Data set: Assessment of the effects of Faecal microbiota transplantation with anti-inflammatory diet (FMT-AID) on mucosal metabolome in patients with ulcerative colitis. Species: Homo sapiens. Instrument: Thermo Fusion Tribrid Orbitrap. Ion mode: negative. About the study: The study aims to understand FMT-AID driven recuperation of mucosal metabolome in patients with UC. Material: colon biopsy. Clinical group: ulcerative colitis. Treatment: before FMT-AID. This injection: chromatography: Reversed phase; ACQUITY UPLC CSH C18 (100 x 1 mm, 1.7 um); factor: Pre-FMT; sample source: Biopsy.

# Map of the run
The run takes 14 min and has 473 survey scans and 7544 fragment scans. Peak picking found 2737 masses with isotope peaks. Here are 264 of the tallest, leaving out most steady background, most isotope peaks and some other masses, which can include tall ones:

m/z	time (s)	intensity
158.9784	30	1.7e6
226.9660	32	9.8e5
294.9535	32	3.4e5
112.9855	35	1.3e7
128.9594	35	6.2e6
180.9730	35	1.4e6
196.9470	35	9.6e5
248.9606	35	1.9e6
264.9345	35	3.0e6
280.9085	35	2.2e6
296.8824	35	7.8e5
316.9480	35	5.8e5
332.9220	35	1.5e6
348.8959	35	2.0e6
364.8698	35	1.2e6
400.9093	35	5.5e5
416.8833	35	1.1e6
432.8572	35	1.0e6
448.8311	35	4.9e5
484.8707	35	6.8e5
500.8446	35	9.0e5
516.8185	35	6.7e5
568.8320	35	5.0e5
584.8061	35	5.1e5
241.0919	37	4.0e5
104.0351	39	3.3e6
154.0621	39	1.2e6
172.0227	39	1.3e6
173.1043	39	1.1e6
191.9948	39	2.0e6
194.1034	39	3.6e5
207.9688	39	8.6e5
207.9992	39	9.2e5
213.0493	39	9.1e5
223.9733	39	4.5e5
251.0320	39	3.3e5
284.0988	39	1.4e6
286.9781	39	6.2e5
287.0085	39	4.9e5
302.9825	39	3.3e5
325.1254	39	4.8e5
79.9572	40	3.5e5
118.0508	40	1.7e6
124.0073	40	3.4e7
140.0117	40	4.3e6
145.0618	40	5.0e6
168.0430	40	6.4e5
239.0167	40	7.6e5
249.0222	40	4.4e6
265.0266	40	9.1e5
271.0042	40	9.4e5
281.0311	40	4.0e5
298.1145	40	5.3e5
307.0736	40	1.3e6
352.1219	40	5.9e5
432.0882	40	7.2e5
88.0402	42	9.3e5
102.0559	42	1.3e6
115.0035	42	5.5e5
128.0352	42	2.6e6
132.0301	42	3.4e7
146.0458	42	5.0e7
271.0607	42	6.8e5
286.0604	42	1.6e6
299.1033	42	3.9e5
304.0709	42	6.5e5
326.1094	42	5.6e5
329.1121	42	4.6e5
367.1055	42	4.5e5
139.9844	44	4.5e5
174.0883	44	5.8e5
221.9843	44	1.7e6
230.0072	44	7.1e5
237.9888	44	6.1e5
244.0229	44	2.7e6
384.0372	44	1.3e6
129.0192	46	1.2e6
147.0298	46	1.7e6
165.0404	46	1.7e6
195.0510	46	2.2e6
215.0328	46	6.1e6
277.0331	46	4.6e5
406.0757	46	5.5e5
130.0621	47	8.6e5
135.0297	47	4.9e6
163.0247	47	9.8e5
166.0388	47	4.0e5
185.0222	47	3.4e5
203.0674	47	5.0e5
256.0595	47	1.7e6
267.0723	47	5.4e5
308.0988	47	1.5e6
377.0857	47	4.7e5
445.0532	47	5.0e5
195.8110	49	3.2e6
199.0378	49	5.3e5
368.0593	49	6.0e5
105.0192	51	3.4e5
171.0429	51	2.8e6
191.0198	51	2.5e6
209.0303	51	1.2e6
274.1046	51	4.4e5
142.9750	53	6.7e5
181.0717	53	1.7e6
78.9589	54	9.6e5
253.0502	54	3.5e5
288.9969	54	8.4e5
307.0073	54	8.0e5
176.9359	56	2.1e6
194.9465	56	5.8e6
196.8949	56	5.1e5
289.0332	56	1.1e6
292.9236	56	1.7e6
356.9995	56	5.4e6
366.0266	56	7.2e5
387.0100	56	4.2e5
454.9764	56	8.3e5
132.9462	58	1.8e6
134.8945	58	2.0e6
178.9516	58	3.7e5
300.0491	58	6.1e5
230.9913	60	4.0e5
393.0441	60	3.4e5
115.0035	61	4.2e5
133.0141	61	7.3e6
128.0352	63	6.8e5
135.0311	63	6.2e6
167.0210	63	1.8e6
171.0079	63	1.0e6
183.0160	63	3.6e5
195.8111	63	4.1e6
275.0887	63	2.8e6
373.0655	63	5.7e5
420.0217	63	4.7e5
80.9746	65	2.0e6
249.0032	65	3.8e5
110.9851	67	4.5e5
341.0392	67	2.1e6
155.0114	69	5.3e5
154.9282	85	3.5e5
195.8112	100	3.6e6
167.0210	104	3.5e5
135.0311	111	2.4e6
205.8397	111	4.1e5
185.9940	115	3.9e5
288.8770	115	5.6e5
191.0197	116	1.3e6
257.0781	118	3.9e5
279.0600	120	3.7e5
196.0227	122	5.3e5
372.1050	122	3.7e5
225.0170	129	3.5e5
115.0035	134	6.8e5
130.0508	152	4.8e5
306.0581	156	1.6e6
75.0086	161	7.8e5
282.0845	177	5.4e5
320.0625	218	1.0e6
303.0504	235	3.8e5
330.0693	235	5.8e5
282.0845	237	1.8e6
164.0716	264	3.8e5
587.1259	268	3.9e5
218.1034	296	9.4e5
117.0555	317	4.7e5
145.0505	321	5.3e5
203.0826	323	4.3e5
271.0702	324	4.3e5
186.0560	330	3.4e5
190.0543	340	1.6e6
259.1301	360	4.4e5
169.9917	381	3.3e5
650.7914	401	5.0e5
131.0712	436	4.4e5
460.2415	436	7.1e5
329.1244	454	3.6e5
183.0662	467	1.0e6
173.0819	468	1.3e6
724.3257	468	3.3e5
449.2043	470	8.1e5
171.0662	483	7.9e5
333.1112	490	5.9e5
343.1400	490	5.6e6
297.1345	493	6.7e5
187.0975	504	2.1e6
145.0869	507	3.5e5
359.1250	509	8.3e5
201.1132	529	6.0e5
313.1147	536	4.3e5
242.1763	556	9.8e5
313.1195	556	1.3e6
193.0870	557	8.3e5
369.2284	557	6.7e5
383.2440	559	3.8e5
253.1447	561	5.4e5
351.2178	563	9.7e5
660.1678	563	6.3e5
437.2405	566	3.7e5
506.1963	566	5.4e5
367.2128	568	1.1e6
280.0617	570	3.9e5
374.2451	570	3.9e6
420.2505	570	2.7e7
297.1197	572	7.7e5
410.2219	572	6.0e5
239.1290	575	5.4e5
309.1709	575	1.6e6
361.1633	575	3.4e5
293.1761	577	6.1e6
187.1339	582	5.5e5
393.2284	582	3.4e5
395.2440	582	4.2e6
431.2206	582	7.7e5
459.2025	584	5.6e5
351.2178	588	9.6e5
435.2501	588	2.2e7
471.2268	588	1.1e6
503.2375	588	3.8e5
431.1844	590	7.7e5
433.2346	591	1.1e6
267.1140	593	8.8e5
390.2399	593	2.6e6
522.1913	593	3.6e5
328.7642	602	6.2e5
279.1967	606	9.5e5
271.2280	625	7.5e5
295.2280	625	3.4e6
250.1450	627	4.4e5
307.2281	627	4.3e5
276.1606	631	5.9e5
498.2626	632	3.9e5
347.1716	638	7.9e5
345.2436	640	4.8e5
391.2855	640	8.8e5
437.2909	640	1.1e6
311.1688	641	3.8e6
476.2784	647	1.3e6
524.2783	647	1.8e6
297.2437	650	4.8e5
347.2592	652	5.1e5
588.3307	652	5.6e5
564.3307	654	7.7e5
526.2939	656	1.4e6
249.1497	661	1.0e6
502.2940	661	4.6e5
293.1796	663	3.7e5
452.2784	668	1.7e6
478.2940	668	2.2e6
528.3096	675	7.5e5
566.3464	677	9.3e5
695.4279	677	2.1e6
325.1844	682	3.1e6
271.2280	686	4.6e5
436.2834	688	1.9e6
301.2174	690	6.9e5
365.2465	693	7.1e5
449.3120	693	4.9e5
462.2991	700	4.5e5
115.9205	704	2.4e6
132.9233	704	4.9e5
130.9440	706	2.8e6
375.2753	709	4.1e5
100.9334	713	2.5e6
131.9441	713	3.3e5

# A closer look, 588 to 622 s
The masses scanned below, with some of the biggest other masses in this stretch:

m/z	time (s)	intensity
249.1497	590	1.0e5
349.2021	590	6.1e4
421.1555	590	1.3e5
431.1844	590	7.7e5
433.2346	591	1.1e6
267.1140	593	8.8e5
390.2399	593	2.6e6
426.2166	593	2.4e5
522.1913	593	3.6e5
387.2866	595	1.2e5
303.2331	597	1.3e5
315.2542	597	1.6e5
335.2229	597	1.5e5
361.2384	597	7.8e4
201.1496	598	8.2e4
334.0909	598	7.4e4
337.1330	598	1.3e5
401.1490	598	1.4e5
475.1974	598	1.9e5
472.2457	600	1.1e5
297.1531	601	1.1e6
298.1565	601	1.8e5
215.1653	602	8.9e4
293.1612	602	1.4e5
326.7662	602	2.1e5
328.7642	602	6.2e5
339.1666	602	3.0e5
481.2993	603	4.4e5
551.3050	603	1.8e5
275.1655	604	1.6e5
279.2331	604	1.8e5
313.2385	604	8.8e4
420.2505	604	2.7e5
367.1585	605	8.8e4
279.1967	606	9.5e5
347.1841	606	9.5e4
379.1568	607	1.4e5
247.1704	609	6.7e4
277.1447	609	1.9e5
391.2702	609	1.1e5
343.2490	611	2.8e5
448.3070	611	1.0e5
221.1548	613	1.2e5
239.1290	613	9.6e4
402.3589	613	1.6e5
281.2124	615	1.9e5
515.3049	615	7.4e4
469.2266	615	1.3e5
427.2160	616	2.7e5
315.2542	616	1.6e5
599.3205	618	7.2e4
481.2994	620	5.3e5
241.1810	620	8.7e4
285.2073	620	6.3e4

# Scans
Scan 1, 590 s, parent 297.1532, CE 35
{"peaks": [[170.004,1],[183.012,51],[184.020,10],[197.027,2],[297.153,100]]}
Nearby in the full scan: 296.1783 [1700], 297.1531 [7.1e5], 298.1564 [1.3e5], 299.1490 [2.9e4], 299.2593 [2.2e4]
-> The ion is C16H25O3S-. Estimated probability 1.00.
Peak formulas, by exact mass: 183.012 = C8H7O3S-; 184.020 = C8H8O3S-•; 197.027 = C9H9O3S-; 297.153 = precursor

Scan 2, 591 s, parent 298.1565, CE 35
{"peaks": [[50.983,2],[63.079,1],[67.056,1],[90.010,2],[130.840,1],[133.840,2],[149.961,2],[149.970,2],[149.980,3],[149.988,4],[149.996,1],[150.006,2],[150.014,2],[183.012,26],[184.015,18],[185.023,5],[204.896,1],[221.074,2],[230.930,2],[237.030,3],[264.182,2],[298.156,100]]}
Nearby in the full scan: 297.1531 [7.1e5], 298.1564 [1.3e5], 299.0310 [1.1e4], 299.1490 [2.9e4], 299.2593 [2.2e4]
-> The ion is C16H25O3S-. What was isolated is the M+1 isotope of that ion.

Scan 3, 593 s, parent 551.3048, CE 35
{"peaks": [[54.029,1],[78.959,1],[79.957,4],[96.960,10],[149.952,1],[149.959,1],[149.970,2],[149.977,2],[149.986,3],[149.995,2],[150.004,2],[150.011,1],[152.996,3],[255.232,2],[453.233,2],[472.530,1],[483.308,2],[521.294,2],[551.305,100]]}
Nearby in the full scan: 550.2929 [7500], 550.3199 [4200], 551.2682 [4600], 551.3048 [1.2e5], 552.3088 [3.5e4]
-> Likely formula C30H48O7S ([M-H]-, ion C30H47O7S-). This scan alone may not settle the call. Estimated probability 0.87.
Peak formulas, by exact mass: 96.960 = HO4S-; 255.232 = C16H31O2-; 521.294 = C29H45O6S-; 551.305 = precursor

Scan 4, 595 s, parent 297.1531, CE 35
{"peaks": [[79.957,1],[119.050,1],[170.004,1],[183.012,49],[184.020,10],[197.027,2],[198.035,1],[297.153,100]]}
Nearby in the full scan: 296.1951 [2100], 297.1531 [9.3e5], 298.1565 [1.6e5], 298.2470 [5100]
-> The ion is C16H25O3S-. Estimated probability 1.00.
Peak formulas, by exact mass: 183.012 = C8H7O3S-; 184.020 = C8H8O3S-•; 197.027 = C9H9O3S-; 297.153 = precursor

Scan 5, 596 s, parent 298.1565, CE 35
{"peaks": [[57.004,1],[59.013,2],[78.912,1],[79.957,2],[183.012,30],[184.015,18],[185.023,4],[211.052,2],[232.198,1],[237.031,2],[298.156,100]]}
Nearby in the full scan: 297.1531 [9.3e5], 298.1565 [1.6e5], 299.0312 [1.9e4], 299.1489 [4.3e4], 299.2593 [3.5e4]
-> Likely formula C16H26O3S ([M-H]-, ion C16H25O3S-). What was isolated is the M+1 isotope of that ion. Estimated probability 0.93.

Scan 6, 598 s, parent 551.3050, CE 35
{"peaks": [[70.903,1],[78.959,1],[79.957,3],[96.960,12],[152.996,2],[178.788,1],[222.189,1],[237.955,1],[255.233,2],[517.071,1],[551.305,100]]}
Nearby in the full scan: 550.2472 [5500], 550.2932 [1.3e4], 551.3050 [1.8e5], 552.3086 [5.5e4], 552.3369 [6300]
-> Likely formula C30H48O7S ([M-H]-, ion C30H47O7S-). Estimated probability 0.91.
Peak formulas, by exact mass: 96.960 = HO4S-; 255.233 = C16H31O2-; 551.305 = precursor
Candidates for C30H48O7S [M-H]-, with the chance of each: CC1(C)CCC2(C(=O)O)CCC3(C)C(=CCC4C5(C)CC(O)C(OS(=O)(=O)O)C(C)(C)C5CCC43C)C2C1: 0.06; C=C(COS(=O)(=O)O)C1CCC2(C(=O)O)CCC3(C)C(CCC4C5(C)CCC(O)C(C)(C)C5CCC43C)C12: 0.04; something else: 0.90

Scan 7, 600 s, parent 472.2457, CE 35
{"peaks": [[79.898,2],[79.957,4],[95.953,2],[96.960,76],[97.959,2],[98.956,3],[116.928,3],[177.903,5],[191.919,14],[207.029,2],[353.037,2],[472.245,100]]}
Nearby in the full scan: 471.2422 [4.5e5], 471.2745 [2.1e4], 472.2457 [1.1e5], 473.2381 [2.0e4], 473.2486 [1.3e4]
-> Likely formula C24H40O7S ([M-H]-, ion C24H39O7S-). What was isolated is the M+1 isotope of that ion. Estimated probability 0.90.

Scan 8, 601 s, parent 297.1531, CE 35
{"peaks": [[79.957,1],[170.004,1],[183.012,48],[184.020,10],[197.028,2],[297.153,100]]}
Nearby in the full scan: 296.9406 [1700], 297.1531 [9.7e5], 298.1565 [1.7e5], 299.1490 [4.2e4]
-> The ion is C16H25O3S-. Estimated probability 1.00.
Peak formulas, by exact mass: 183.012 = C8H7O3S-; 184.020 = C8H8O3S-•; 197.028 = C9H9O3S-; 297.153 = precursor

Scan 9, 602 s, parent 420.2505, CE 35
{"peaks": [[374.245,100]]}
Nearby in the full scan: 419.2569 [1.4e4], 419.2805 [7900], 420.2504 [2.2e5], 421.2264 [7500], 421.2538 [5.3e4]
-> Best ion formula, uncertain: C22H34N3O5-. Estimated probability 0.56.
Peak formulas, by exact mass: 374.245 = C21H32N3O3-

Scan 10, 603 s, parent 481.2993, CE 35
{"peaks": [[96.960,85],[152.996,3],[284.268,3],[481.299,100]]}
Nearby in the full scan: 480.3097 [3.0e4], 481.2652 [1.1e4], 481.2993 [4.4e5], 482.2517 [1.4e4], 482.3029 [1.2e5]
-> Likely formula C27H46O5S ([M-H]-, ion C27H45O5S-). Estimated probability 1.00.
Peak formulas, by exact mass: 96.960 = HO4S-; 481.299 = precursor
Candidates for C27H46O5S [M-H]-, with the chance of each: larsucosterol, CC(CCCC(C)(C)O)C1CCC2C3CC=C4CC(OS(=O)(=O)O)CCC4(C)C3CCC12C: 0.45; CC(C)CCCC(C)C1CCC2C3CC4OC45CC(OS(=O)(=O)O)CCC5(C)C3CCC12C: 0.07; hydroxycholesterol 3-sulfate, CC(C)C(O)CCC(C)C1CCC2C3CC=C4CC(OS(=O)(=O)O)CCC4(C)C3CCC12C: 0.05; hydroxycholesterol 24-sulfate, CC(C)C(CCC(C)C1CCC2C3CC=C4CC(O)CCC4(C)C3CCC12C)OS(=O)(=O)O: 0.04; CC(C)CCCC(C)C1CCC2C3C(O)C=C4CC(OS(=O)(=O)O)CCC4(C)C3CCC12C: 0.04; something else: 0.35

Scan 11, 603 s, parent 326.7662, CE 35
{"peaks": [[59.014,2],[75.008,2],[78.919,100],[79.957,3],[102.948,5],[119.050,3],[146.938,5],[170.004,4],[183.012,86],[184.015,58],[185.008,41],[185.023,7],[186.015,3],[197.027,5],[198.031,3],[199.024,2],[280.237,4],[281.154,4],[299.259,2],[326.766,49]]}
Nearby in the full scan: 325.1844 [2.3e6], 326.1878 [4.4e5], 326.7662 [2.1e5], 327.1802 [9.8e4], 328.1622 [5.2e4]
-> Best ion formula, uncertain: C6H2Br3O-. The spectrum may be mixed.

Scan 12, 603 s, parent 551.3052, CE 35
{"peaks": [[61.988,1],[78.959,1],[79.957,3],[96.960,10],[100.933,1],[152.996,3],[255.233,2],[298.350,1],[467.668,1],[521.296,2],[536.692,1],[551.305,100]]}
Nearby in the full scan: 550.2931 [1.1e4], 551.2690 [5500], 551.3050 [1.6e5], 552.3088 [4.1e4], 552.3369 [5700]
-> The ion is C30H47O7S-. Estimated probability 0.96.
Peak formulas, by exact mass: 96.960 = HO4S-; 255.233 = C16H31O2-; 551.305 = precursor

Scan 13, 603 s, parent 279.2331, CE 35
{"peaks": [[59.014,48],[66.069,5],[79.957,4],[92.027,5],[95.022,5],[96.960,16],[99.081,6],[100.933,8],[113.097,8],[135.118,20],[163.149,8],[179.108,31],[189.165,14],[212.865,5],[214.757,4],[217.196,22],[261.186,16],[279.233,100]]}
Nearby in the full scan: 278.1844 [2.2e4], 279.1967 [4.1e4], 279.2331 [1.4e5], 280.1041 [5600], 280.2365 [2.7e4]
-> Likely formula C18H32O2 ([M-H]-, ion C18H31O2-). Estimated probability 0.96.
Peak formulas, by exact mass: 59.014 = C2H3O2-; 92.027 = C6H4O-•; 99.081 = C6H11O-; 113.097 = C7H13O-; 135.118 = C10H15-; 163.149 = C12H19-; 179.108 = C11H15O2-; 189.165 = C14H21-; 217.196 = C16H25-; 279.233 = precursor

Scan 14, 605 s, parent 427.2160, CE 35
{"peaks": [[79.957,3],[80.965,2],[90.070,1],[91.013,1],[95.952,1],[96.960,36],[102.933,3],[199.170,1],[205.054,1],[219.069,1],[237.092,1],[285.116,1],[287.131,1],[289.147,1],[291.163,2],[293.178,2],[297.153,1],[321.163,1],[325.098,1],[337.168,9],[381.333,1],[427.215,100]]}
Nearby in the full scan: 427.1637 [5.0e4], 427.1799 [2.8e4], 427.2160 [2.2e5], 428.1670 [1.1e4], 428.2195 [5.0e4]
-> Likely formula C22H36O6S ([M-H]-, ion C22H35O6S-). Estimated probability 0.78.
Peak formulas, by exact mass: 80.965 = HO3S-; 96.960 = HO4S-; 291.163 = C14H27O4S-; 337.168 = C15H29O6S-; 427.215 = precursor
Candidates for C22H36O6S [M-H]-, with the chance of each: CC1(C2CCC3C2(C)CCC2C(C)(C)C(OS(=O)(=O)O)CCC23C)CCC(=O)O1: 0.12; C=C1CCC2C(C)(COC(C)=O)CCCC2(C)C1CCC(C)=CCOS(=O)(=O)O (in silico): 0.04; something else: 0.84

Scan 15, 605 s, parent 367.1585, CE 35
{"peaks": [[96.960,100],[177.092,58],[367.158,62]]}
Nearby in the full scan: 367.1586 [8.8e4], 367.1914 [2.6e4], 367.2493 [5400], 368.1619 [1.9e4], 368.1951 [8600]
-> [M-H]- of C19H28O5S; best candidate, uncertain: dehydroepiandrosterone sulfate, CC12CCC3C(CC=C4CC(OS(=O)(=O)O)CCC43C)C1CCC2=O. Estimated probability 0.60.
Peak formulas, by exact mass: 96.960 = HO4S-; 177.092 = C11H13O2-; 367.158 = precursor
Candidates for C19H28O5S [M-H]-, with the chance of each: dehydroepiandrosterone sulfate, CC12CCC3C(CC=C4CC(OS(=O)(=O)O)CCC43C)C1CCC2=O: 0.60; CC1CC2C(CC=C3CC(OS(=O)(=O)O)CCC32C)C2CCC(=O)C12: 0.09; testosterone sulfate, CC12CCC(=O)C=C1CCC1C2CCC2(C)C(OS(=O)(=O)O)CCC12: 0.03; something else: 0.28

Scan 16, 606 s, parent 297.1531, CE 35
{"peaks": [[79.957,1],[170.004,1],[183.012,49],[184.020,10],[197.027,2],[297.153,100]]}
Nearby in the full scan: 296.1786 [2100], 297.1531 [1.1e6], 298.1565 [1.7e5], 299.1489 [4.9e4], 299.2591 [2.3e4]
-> Likely formula C16H26O3S ([M-H]-, ion C16H25O3S-). Estimated probability 1.00.
Peak formulas, by exact mass: 183.012 = C8H7O3S-; 184.020 = C8H8O3S-•; 297.153 = precursor
Candidates for C16H26O3S [M-H]-, with the chance of each: 4-decan-3-ylbenzenesulfonic acid, CCCCCCCC(CC)c1ccc(S(=O)(=O)O)cc1: 0.19; 4-decan-2-ylbenzenesulfonic acid, CCCCCCCCC(C)c1ccc(S(=O)(=O)O)cc1: 0.07; 4-decylbenzenesulfonic acid, CCCCCCCCCCc1ccc(S(=O)(=O)O)cc1: 0.05; 4-decan-5-ylbenzenesulfonic acid, CCCCCC(CCCC)c1ccc(S(=O)(=O)O)cc1: 0.04; C10-LAS, CCCCCCC(CCC)c1ccc(S(=O)(=O)O)cc1: 0.04; something else: 0.61

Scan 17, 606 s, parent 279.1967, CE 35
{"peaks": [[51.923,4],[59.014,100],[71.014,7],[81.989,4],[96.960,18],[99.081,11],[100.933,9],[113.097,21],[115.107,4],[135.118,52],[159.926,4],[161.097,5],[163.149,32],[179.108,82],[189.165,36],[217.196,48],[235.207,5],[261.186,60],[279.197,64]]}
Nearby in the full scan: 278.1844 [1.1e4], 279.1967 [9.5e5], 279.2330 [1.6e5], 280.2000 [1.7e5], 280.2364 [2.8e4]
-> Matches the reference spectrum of FA 17:3;O: C17H28O3, ion [M-H]-. The places of the oxygens and of any double bond are not determined.
Peak formulas, by exact mass: 59.014 = C2H3O2-; 113.097 = C7H13O-; 135.118 = C10H15-; 163.149 = C12H19-; 179.108 = C11H15O2-; 189.165 = C14H21-; 217.196 = C16H25-; 261.186 = C17H25O2-; 279.197 = precursor

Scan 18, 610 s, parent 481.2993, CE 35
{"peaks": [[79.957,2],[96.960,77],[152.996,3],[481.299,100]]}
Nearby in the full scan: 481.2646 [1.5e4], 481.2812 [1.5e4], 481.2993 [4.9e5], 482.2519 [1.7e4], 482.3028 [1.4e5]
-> Likely formula C27H46O5S ([M-H]-, ion C27H45O5S-). Estimated probability 0.99.
Peak formulas, by exact mass: 96.960 = HO4S-; 481.299 = precursor
Candidates for C27H46O5S [M-H]-, with the chance of each: larsucosterol, CC(CCCC(C)(C)O)C1CCC2C3CC=C4CC(OS(=O)(=O)O)CCC4(C)C3CCC12C: 0.45; CC(C)CCCC(C)C1CCC2C3CC4OC45CC(OS(=O)(=O)O)CCC5(C)C3CCC12C: 0.07; hydroxycholesterol 3-sulfate, CC(C)C(O)CCC(C)C1CCC2C3CC=C4CC(OS(=O)(=O)O)CCC4(C)C3CCC12C: 0.05; hydroxycholesterol 24-sulfate, CC(C)C(CCC(C)C1CCC2C3CC=C4CC(O)CCC4(C)C3CCC12C)OS(=O)(=O)O: 0.04; CC(C)CCCC(C)C1CCC2C3C(O)C=C4CC(OS(=O)(=O)O)CCC4(C)C3CCC12C: 0.04; something else: 0.35

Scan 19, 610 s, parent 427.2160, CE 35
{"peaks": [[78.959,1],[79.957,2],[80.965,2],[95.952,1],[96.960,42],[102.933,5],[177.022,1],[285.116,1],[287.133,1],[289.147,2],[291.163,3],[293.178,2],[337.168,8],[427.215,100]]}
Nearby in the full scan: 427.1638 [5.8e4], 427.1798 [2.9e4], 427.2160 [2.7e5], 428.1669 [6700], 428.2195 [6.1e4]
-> Likely formula C22H36O6S ([M-H]-, ion C22H35O6S-). Estimated probability 0.81.
Peak formulas, by exact mass: 80.965 = HO3S-; 96.960 = HO4S-; 289.147 = C14H25O4S-; 291.163 = C14H27O4S-; 337.168 = C15H29O6S-; 427.215 = precursor
Candidates for C22H36O6S [M-H]-, with the chance of each: CC1(C2CCC3C2(C)CCC2C(C)(C)C(OS(=O)(=O)O)CCC23C)CCC(=O)O1: 0.12; C=C1CCC2C(C)(COC(C)=O)CCCC2(C)C1CCC(C)=CCOS(=O)(=O)O (in silico): 0.04; something else: 0.84

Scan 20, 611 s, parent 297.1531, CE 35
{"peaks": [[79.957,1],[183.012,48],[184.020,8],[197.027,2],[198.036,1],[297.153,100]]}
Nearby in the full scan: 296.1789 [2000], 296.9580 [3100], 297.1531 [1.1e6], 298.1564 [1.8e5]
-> Likely formula C16H26O3S ([M-H]-, ion C16H25O3S-). Estimated probability 1.00. Likely class: Benzene and substituted derivatives.
Peak formulas, by exact mass: 183.012 = C8H7O3S-; 184.020 = C8H8O3S-•; 197.027 = C9H9O3S-; 297.153 = precursor
Candidates for C16H26O3S [M-H]-, with the chance of each: 4-decan-3-ylbenzenesulfonic acid, CCCCCCCC(CC)c1ccc(S(=O)(=O)O)cc1: 0.19; 4-decan-2-ylbenzenesulfonic acid, CCCCCCCCC(C)c1ccc(S(=O)(=O)O)cc1: 0.07; 4-decylbenzenesulfonic acid, CCCCCCCCCCc1ccc(S(=O)(=O)O)cc1: 0.05; 4-decan-5-ylbenzenesulfonic acid, CCCCCC(CCCC)c1ccc(S(=O)(=O)O)cc1: 0.04; C10-LAS, CCCCCCC(CCC)c1ccc(S(=O)(=O)O)cc1: 0.04; something else: 0.61

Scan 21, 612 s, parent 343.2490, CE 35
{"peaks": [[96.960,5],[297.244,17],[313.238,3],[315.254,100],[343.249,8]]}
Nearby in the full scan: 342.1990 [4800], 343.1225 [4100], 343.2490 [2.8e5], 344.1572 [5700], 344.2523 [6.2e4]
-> The ion is C19H35O5-. Estimated probability 1.00.
Peak formulas, by exact mass: 297.244 = C18H33O3-; 315.254 = C18H35O4-; 343.249 = precursor

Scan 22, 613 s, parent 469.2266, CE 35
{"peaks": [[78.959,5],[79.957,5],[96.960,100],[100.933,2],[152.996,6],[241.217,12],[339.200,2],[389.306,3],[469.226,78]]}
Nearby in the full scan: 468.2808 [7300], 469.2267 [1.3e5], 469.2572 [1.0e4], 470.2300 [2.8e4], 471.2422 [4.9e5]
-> Likely formula C24H38O7S ([M-H]-, ion C24H37O7S-). Estimated probability 0.88.
Peak formulas, by exact mass: 96.960 = HO4S-; 241.217 = C15H29O2-; 469.226 = precursor

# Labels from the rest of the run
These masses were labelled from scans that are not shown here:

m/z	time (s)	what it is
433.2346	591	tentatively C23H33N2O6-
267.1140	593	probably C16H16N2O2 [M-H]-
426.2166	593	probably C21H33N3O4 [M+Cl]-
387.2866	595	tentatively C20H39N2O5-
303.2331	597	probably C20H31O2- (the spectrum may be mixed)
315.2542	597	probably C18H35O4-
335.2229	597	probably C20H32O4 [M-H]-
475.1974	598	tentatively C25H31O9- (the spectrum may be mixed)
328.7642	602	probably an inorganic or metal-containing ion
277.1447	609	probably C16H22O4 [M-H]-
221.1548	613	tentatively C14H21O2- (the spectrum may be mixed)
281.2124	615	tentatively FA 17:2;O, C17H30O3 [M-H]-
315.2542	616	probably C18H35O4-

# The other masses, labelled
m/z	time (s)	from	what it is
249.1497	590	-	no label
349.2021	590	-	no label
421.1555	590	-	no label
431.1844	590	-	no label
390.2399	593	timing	probably [M-H]- of the molecule that gives 426.2166 (C21H33N3O4)
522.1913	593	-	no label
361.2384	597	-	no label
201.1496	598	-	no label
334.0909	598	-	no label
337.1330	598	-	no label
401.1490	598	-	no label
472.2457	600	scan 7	perhaps an isotope peak of C24H39O7S-
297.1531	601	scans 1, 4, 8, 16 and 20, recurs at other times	probably C16H26O3S [M-H]- (perhaps background, or a peak's tail)
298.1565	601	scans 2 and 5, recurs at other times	perhaps an isotope peak of C16H25O3S- (perhaps background, or a peak's tail)
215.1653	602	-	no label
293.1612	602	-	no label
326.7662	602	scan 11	tentatively C6H2Br3O- (the spectrum may be mixed)
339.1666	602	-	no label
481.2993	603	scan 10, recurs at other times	probably C27H46O5S [M-H]- (perhaps background, or a peak's tail)
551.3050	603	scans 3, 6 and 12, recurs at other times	probably C30H48O7S [M-H]- (perhaps background, or a peak's tail)
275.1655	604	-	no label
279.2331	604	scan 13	probably C18H32O2 [M-H]-
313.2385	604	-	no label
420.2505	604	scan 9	tentatively C22H34N3O5-
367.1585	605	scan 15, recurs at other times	tentatively dehydroepiandrosterone sulfate, C19H28O5S [M-H]- (perhaps background, or a peak's tail)
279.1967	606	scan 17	putatively FA 17:3;O, C17H28O3 [M-H]-
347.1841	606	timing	probably [M-H+HCOONa]- of the molecule that gives 279.1967 (putatively FA 17:3;O)
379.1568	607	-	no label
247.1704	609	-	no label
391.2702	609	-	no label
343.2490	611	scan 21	C19H35O5-
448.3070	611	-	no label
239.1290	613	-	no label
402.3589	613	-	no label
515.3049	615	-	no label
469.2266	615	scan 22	probably C24H38O7S [M-H]-
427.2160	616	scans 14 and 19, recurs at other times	probably C22H36O6S [M-H]- (perhaps background, or a peak's tail)
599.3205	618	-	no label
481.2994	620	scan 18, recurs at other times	probably C27H46O5S [M-H]- (perhaps background, or a peak's tail)
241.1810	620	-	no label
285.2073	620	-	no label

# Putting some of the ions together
- At 593 s, 2 masses probably come from one molecule, C21H33N3O4: 426.2166 [M+Cl]- and 390.2399 [M-H]-.
- At 606 s, 2 masses probably come from one molecule, putatively FA 17:3;O (C17H28O3): 279.1967 [M-H]- and 347.1841 [M-H+HCOONa]-.